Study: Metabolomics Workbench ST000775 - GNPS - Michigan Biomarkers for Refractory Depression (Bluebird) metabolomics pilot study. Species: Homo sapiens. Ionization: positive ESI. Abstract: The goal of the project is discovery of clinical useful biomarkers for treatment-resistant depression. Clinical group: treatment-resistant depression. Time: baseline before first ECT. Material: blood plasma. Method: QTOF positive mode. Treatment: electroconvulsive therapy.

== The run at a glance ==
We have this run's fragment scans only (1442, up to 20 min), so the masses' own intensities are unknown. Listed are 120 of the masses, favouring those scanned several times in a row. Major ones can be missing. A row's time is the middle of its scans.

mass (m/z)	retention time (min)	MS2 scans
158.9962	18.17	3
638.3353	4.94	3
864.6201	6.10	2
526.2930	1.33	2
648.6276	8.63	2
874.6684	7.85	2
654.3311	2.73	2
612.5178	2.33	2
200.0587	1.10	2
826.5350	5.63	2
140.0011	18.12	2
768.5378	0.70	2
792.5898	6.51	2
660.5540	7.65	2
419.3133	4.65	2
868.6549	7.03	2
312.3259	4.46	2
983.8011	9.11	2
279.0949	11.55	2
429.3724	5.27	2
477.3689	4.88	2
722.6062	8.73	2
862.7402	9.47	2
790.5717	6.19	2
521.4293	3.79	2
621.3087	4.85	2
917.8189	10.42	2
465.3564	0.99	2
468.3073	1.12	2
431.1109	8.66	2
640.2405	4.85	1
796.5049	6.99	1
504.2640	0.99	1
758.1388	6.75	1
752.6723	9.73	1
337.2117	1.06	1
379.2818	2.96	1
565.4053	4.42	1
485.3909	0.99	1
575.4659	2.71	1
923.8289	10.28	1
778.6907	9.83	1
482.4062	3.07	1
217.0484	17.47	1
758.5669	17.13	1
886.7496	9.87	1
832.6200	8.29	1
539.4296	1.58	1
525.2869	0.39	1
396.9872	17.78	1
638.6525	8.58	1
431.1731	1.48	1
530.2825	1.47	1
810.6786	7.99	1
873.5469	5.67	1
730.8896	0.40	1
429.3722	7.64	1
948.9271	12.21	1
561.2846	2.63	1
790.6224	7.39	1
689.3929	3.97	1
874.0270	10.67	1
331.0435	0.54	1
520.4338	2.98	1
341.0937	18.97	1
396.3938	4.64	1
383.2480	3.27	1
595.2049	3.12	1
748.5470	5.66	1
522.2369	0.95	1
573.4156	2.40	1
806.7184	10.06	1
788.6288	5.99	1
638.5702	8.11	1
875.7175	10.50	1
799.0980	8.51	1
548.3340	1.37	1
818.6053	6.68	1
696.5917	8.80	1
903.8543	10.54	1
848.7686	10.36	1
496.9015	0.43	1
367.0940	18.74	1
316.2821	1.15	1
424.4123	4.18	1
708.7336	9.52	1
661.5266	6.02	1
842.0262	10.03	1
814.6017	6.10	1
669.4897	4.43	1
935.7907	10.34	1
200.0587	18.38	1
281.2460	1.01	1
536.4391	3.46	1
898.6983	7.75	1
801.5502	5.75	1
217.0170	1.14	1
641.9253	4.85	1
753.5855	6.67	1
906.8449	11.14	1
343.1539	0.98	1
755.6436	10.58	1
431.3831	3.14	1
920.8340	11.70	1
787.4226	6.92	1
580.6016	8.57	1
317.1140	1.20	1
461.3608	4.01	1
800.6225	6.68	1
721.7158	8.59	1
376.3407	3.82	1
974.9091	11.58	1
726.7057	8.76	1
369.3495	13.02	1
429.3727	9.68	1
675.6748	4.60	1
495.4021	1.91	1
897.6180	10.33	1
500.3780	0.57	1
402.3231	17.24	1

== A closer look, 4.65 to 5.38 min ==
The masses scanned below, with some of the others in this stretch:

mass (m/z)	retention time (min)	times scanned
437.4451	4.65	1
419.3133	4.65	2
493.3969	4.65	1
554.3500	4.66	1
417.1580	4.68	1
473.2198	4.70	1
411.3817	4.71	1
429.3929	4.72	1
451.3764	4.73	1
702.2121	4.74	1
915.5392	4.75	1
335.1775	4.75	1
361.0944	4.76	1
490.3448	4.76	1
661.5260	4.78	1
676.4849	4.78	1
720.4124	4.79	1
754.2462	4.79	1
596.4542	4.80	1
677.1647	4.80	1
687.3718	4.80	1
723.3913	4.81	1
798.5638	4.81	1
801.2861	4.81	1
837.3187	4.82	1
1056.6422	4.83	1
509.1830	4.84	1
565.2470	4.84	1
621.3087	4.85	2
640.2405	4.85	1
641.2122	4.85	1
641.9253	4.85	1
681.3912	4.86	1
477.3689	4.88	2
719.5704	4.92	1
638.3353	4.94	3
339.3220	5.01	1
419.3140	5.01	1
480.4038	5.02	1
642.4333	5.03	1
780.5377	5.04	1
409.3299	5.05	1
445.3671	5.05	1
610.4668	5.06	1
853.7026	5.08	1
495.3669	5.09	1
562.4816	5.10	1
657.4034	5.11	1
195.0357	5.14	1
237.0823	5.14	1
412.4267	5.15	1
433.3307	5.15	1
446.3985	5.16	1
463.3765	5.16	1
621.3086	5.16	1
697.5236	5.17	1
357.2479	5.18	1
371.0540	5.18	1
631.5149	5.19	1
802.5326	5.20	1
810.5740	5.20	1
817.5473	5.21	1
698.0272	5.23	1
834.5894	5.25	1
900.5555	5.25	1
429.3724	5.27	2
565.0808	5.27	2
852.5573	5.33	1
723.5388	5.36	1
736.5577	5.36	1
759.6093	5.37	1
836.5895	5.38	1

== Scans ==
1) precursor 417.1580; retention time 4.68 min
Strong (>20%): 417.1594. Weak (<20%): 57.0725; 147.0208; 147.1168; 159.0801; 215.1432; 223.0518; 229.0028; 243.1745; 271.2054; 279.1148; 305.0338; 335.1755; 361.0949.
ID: Ion C19H31O6P2+, likely [M+H]+ of C19H30O6P2; structure open.
Ranked candidates for C19H30O6P2 [M+H]+:
- CC(C)(C)c1ccc(OP2OCC3(COP(O)OC3)CO2)c(C(C)(C)C)c1 0.49
- none of these 0.51
Peak formulas, by exact mass:
- 417.1594 precursor
- 361.0949 C15H23O6P2+ (C4H8 lost)
- 335.1755 C19H28O3P+ (H3O3P lost)
- 305.0338 C11H15O6P2+ (C8H16 lost)
- 279.1148 C15H20O3P+ (C4H11O3P lost)
- 243.1745 C17H23O+ (C2H8O5P2 lost)
- 229.0028 C5H11O6P2+ (C14H20 lost)
- 223.0518 C11H12O3P+ (C8H19O3P lost)
- 215.1432 C15H19O+
- 159.0801 C11H11O+
- 147.1168 C11H15+
- 147.0208 C5H8O3P+

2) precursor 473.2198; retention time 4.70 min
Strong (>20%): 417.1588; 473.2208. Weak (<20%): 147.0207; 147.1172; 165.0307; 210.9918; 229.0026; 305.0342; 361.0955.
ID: Candidate ion formulas, none certain: C23H39O6P2+ 0.10. Precursor loses C4H8 to 417.1588.

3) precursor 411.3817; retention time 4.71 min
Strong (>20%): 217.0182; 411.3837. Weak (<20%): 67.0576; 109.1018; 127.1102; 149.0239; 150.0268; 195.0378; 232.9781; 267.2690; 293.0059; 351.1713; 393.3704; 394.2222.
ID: Ion formula C26H51O3+; adduct and structure open. This ion alone may not settle the call. Some main peaks are unassigned, so the spectrum may be mixed.

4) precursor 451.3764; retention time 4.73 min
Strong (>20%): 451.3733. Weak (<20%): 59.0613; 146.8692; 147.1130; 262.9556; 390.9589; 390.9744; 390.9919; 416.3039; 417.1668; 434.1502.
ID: Ion formula C26H52NaO4+; adduct and structure open. This ion alone may not settle the call.

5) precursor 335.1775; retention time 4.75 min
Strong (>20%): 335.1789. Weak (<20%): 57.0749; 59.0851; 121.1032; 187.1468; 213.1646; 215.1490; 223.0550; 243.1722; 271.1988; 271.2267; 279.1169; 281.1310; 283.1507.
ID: Tentative composition C19H28O3P+. May be an in-source fragment.

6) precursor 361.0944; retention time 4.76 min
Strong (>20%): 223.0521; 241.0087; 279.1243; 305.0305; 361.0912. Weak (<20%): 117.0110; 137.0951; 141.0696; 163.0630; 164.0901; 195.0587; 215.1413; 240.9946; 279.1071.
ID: By mass alone: 141.0696 C11H9+.

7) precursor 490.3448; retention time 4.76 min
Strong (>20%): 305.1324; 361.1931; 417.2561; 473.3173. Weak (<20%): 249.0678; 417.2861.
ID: Tentative composition C29H49NO3P+. Likely class: Benzene and substituted derivatives.
Peak formulas, by exact mass:
- 473.3173 C29H46O3P+ (NH3 lost)
- 417.2561 C25H38O3P+ (C4H11N lost)
- 361.1931 C21H30O3P+ (C8H19N lost)
- 305.1324 C17H22O3P+ (C12H27N lost)
- 249.0678 C13H14O3P+

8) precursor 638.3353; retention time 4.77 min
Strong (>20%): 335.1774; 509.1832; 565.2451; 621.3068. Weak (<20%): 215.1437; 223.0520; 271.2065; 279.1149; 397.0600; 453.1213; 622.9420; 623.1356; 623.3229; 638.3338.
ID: Tentative composition C33H54NO7P2+.
Ranked candidates for C33H50O7P2 [M+NH4]+:
- CC(C)(C)c1ccc(OP2OCC3(CO2)COP(=O)(Oc2ccc(C(C)(C)C)cc2C(C)(C)C)OC3)c(C(C)(C)C)c1 0.39
- none of these 0.61
Peak formulas, by exact mass:
- 638.3338 precursor
- 621.3068 C33H51O7P2+ (NH3 lost)
- 565.2451 C29H43O7P2+ (C4H11N lost)
- 509.1832 C25H35O7P2+ (C8H19N lost)
- 453.1213 C21H27O7P2+ (C12H27N lost)
- 397.0600 C17H19O7P2+
- 279.1149 C15H20O3P+
- 271.2065 C19H27O+
- 223.0520 C11H12O3P+
- 215.1437 C15H19O+

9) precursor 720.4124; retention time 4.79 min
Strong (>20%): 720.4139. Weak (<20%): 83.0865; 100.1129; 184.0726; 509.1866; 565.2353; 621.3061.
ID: Candidate ion formulas, none certain: C39H62NO9S+ 0.14. By mass alone: 100.1129 C6H14N+, 83.0865 C6H11+.

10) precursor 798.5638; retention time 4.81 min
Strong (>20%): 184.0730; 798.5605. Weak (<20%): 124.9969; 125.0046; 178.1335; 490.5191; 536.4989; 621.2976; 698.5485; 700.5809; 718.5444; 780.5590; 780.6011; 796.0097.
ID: Ion C44H81NO9P+, likely [M+H]+ of C44H80NO9P; structure open. This scan alone may not settle the call.
Peak formulas, by exact mass:
- 798.5605 precursor
- 780.5590 C44H79NO8P+ (H2O lost)
- 698.5485 C40H77NO6P+ (C4H4O3 lost)
- 184.0730 C5H15NO4P+

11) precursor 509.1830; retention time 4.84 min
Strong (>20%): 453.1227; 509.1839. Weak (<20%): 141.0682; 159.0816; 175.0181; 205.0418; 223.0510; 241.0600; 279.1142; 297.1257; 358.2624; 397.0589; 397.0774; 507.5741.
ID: Reads as metal adduct ion.

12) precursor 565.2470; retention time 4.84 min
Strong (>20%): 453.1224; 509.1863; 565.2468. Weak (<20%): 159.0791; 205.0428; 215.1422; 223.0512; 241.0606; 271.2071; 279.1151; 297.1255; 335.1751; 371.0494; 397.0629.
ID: Tentative composition C29H43O7P2+.
Peak formulas, by exact mass:
- 565.2468 precursor
- 509.1863 C25H35O7P2+ (C4H8 lost)
- 453.1224 C21H27O7P2+ (C8H16 lost)
- 397.0629 C17H19O7P2+ (C12H24 lost)
- 279.1151 C15H20O3P+
- 271.2071 C19H27O+

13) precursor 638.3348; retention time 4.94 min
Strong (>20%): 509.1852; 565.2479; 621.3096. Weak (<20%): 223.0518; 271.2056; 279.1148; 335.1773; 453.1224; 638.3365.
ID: Tentative composition C33H54NO7P2+.
Ranked candidates for C33H50O7P2 [M+NH4]+:
- CC(C)(C)c1ccc(OP2OCC3(CO2)COP(=O)(Oc2ccc(C(C)(C)C)cc2C(C)(C)C)OC3)c(C(C)(C)C)c1 0.39
- none of these 0.61
Peak formulas, by exact mass:
- 638.3365 precursor
- 621.3096 C33H51O7P2+ (NH3 lost)
- 565.2479 C29H43O7P2+ (C4H11N lost)
- 509.1852 C25H35O7P2+ (C8H19N lost)
- 453.1224 C21H27O7P2+ (C12H27N lost)
- 279.1148 C15H20O3P+
- 223.0518 C11H12O3P+

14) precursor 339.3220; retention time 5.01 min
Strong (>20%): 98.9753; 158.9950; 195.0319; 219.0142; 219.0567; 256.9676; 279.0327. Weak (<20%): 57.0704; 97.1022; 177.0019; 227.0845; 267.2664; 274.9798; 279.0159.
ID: By mass alone: 97.1022 C7H13+, 57.0704 C4H9+.

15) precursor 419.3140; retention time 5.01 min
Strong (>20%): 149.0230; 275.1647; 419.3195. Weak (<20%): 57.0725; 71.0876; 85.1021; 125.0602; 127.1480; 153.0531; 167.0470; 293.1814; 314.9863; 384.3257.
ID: [M+H]+ of C26H42O4; a weak lead is Diisononyl phthalate, CC(C)CCCCCCOC(=O)c1ccccc1C(=O)OCCCCCCC(C)C or something close to it. The call may need more than this one scan.
Ranked candidates for C26H42O4 [M+H]+:
- Diisononyl phthalate, CC(C)CCCCCCOC(=O)c1ccccc1C(=O)OCCCCCCC(C)C 0.40
- Bis(3,5,5-trimethylhexyl) phthalate, CC(CCOC(=O)c1ccccc1C(=O)OCCC(C)CC(C)(C)C)CC(C)(C)C 0.06
- none of these 0.54
Peak formulas, by exact mass:
- 419.3195 precursor
- 275.1647 C17H23O3+ (C9H20O lost)
- 149.0230 C8H5O3+
- 127.1480 C9H19+
- 85.1021 C6H13+

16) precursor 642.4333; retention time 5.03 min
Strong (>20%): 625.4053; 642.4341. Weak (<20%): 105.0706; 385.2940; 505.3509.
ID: Candidate ion formulas, none certain: C36H61NNaO7+ 0.19. By mass alone: 105.0706 C8H9+.

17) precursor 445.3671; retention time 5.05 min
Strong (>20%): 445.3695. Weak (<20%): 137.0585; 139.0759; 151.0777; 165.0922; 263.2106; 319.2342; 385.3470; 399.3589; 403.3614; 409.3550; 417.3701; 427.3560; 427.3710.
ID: Ion formula C29H49O3+; adduct and structure open. This scan alone may not settle the call.

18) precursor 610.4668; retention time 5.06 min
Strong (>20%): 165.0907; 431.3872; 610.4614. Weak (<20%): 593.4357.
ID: [M+NH4]+ of C35H60O7; a weak lead is Cc1c(C)c2c(c(C)c1OC1OC(CO)C(O)C(O)C1O)CCC(C)(CCCC(C)CCCC(C)CCCC(C)C)O2 or something close to it. Likely class: Prenol lipids.
Peak formulas, by exact mass:
- 610.4614 precursor
- 431.3872 C29H51O2+ (C6H13NO5 lost)
- 165.0907 C10H13O2+

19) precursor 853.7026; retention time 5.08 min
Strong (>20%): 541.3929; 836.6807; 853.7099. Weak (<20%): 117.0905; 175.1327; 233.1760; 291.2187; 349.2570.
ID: Tentative composition C58H93O4+. This ion alone may not settle the call.

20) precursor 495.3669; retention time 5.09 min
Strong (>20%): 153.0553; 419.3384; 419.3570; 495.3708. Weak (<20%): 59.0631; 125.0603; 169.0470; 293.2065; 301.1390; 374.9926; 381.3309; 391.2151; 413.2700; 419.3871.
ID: By mass alone: 153.0553 C8H9O3+, 125.0603 C7H9O2+.

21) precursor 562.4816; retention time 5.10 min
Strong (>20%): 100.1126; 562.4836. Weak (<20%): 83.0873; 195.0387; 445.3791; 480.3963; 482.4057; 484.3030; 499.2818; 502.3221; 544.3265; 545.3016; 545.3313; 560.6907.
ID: Candidate ion formulas, none certain: C35H64NO4+ 0.11. By mass alone: 100.1126 C6H14N+.

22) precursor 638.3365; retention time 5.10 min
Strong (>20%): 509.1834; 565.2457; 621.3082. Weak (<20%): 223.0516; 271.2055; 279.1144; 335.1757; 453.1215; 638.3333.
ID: Tentative composition C33H54NO7P2+.
Ranked candidates for C33H50O7P2 [M+NH4]+:
- CC(C)(C)c1ccc(OP2OCC3(CO2)COP(=O)(Oc2ccc(C(C)(C)C)cc2C(C)(C)C)OC3)c(C(C)(C)C)c1 0.39
- none of these 0.61
Peak formulas, by exact mass:
- 638.3333 precursor
- 621.3082 C33H51O7P2+ (NH3 lost)
- 565.2457 C29H43O7P2+ (C4H11N lost)
- 509.1834 C25H35O7P2+ (C8H19N lost)
- 453.1215 C21H27O7P2+ (C12H27N lost)

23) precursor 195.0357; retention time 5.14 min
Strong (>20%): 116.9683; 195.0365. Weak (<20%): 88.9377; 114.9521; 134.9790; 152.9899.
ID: Reads as inorganic or metal-containing ion.

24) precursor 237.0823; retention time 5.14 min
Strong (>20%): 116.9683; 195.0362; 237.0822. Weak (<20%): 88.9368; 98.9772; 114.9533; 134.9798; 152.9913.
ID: Reads as inorganic or metal-containing ion.

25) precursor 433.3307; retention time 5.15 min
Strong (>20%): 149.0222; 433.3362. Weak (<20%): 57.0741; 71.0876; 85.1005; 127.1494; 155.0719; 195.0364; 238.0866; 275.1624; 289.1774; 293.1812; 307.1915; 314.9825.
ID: By mass alone: 127.1494 C9H19+, 85.1005 C6H13+.

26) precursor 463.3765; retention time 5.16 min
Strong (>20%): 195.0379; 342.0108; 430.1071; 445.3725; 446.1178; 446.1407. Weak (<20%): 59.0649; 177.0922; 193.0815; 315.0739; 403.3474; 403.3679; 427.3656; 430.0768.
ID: Ion formula C29H51O4+; adduct and structure open. This scan alone may not settle the call.

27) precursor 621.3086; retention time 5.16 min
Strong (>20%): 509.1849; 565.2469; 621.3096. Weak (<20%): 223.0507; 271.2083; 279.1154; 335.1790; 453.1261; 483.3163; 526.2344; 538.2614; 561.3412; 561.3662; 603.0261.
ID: Ion C33H51O7P2+, likely [M+H]+ of C33H50O7P2; structure open.
Peak formulas, by exact mass:
- 621.3096 precursor
- 565.2469 C29H43O7P2+ (C4H8 lost)
- 509.1849 C25H35O7P2+ (C8H16 lost)
- 453.1261 C21H27O7P2+ (C12H24 lost)

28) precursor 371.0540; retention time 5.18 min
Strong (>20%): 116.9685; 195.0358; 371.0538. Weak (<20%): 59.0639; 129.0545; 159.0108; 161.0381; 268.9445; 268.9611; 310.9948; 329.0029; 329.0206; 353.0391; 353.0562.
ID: Reads as metal adduct ion.

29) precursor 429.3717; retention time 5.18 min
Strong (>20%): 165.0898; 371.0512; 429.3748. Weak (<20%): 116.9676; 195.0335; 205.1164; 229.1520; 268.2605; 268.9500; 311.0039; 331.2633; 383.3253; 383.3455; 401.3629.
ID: Ion formula C29H49O2+; adduct and structure open. This scan alone may not settle the call.

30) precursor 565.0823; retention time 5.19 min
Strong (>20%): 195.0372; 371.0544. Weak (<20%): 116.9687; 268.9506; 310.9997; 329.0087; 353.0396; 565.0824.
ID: Candidate ion formulas, none certain: C16H27N2O16P2+ 0.33.

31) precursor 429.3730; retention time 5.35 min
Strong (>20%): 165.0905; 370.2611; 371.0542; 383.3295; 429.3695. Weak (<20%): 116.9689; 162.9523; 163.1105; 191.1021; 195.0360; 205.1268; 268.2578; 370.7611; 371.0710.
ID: Candidate ion formulas, none certain: C29H49O2+ 0.21.

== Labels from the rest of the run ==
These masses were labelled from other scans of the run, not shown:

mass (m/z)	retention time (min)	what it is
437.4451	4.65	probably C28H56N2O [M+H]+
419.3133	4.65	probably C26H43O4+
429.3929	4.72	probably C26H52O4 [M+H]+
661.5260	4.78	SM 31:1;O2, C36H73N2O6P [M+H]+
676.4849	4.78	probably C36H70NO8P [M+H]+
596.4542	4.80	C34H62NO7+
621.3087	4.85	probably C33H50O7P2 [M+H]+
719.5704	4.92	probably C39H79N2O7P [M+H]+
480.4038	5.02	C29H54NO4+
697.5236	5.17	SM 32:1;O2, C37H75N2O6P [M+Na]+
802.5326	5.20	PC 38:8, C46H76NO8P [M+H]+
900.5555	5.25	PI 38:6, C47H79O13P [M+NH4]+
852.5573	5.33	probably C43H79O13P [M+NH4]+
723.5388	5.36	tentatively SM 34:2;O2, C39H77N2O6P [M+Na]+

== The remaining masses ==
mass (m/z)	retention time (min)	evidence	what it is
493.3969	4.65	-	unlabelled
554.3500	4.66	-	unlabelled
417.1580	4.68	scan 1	probably C19H30O6P2 [M+H]+
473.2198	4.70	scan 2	unlabelled
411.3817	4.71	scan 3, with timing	probably [M+H-H2O]+ of the molecule that gives 429.3929 (C26H52O4)
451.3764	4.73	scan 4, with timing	probably [M+Na]+ of the molecule that gives 429.3929 (C26H52O4)
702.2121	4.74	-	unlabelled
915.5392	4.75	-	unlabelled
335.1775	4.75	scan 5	tentatively C19H28O3P+
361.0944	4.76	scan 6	unlabelled
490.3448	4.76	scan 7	tentatively C29H49NO3P+
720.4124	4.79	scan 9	unlabelled
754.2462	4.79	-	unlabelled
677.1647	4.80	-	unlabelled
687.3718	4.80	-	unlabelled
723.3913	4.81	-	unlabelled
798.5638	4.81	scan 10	probably C44H80NO9P [M+H]+
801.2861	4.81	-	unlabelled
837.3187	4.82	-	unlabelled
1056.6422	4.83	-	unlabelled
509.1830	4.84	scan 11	probably a metal adduct ion
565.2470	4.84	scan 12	tentatively C29H43O7P2+
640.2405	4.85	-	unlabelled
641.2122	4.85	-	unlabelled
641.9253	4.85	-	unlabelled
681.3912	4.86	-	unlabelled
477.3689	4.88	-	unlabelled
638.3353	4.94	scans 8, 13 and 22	tentatively C33H54NO7P2+
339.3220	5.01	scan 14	unlabelled
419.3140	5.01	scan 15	tentatively Diisononyl phthalate or an isomer, C26H42O4 [M+H]+, usually a lab contaminant
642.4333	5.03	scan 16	unlabelled
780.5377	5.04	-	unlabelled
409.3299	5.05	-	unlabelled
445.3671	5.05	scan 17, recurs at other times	probably C29H49O3+ (perhaps background, or a peak's tail)
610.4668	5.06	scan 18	tentatively Cc1c(C)c2c(c(C)c1OC1OC(CO)C(O)C(O)C1O)CCC(C)(CCCC(C)CCCC(C)CCCC(C)C)O2 or an isomer, C35H60O7 [M+NH4]+
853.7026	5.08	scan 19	tentatively C58H93O4+
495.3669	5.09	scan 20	unlabelled
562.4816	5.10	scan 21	unlabelled
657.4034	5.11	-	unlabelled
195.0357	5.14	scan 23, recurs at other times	probably an inorganic or metal-containing ion (perhaps background, or a peak's tail)
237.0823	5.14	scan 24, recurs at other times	probably an inorganic or metal-containing ion (perhaps background, or a peak's tail)
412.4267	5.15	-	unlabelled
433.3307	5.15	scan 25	unlabelled
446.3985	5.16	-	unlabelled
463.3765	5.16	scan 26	probably C29H51O4+
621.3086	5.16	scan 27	probably C33H50O7P2 [M+H]+
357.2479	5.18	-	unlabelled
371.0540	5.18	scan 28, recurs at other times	probably a metal adduct ion (perhaps background, or a peak's tail)
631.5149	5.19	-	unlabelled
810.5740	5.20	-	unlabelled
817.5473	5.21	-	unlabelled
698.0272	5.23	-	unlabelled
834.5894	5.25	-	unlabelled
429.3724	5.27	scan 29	probably C29H49O2+
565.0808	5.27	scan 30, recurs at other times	unlabelled (perhaps background, or a peak's tail)
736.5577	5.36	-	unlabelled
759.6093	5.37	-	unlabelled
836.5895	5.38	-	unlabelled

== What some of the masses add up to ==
- At 4.72 min, 3 masses probably come from one molecule, C26H52O4: 429.3929 [M+H]+, 451.3764 [M+Na]+ and 411.3817 [M+H-H2O]+.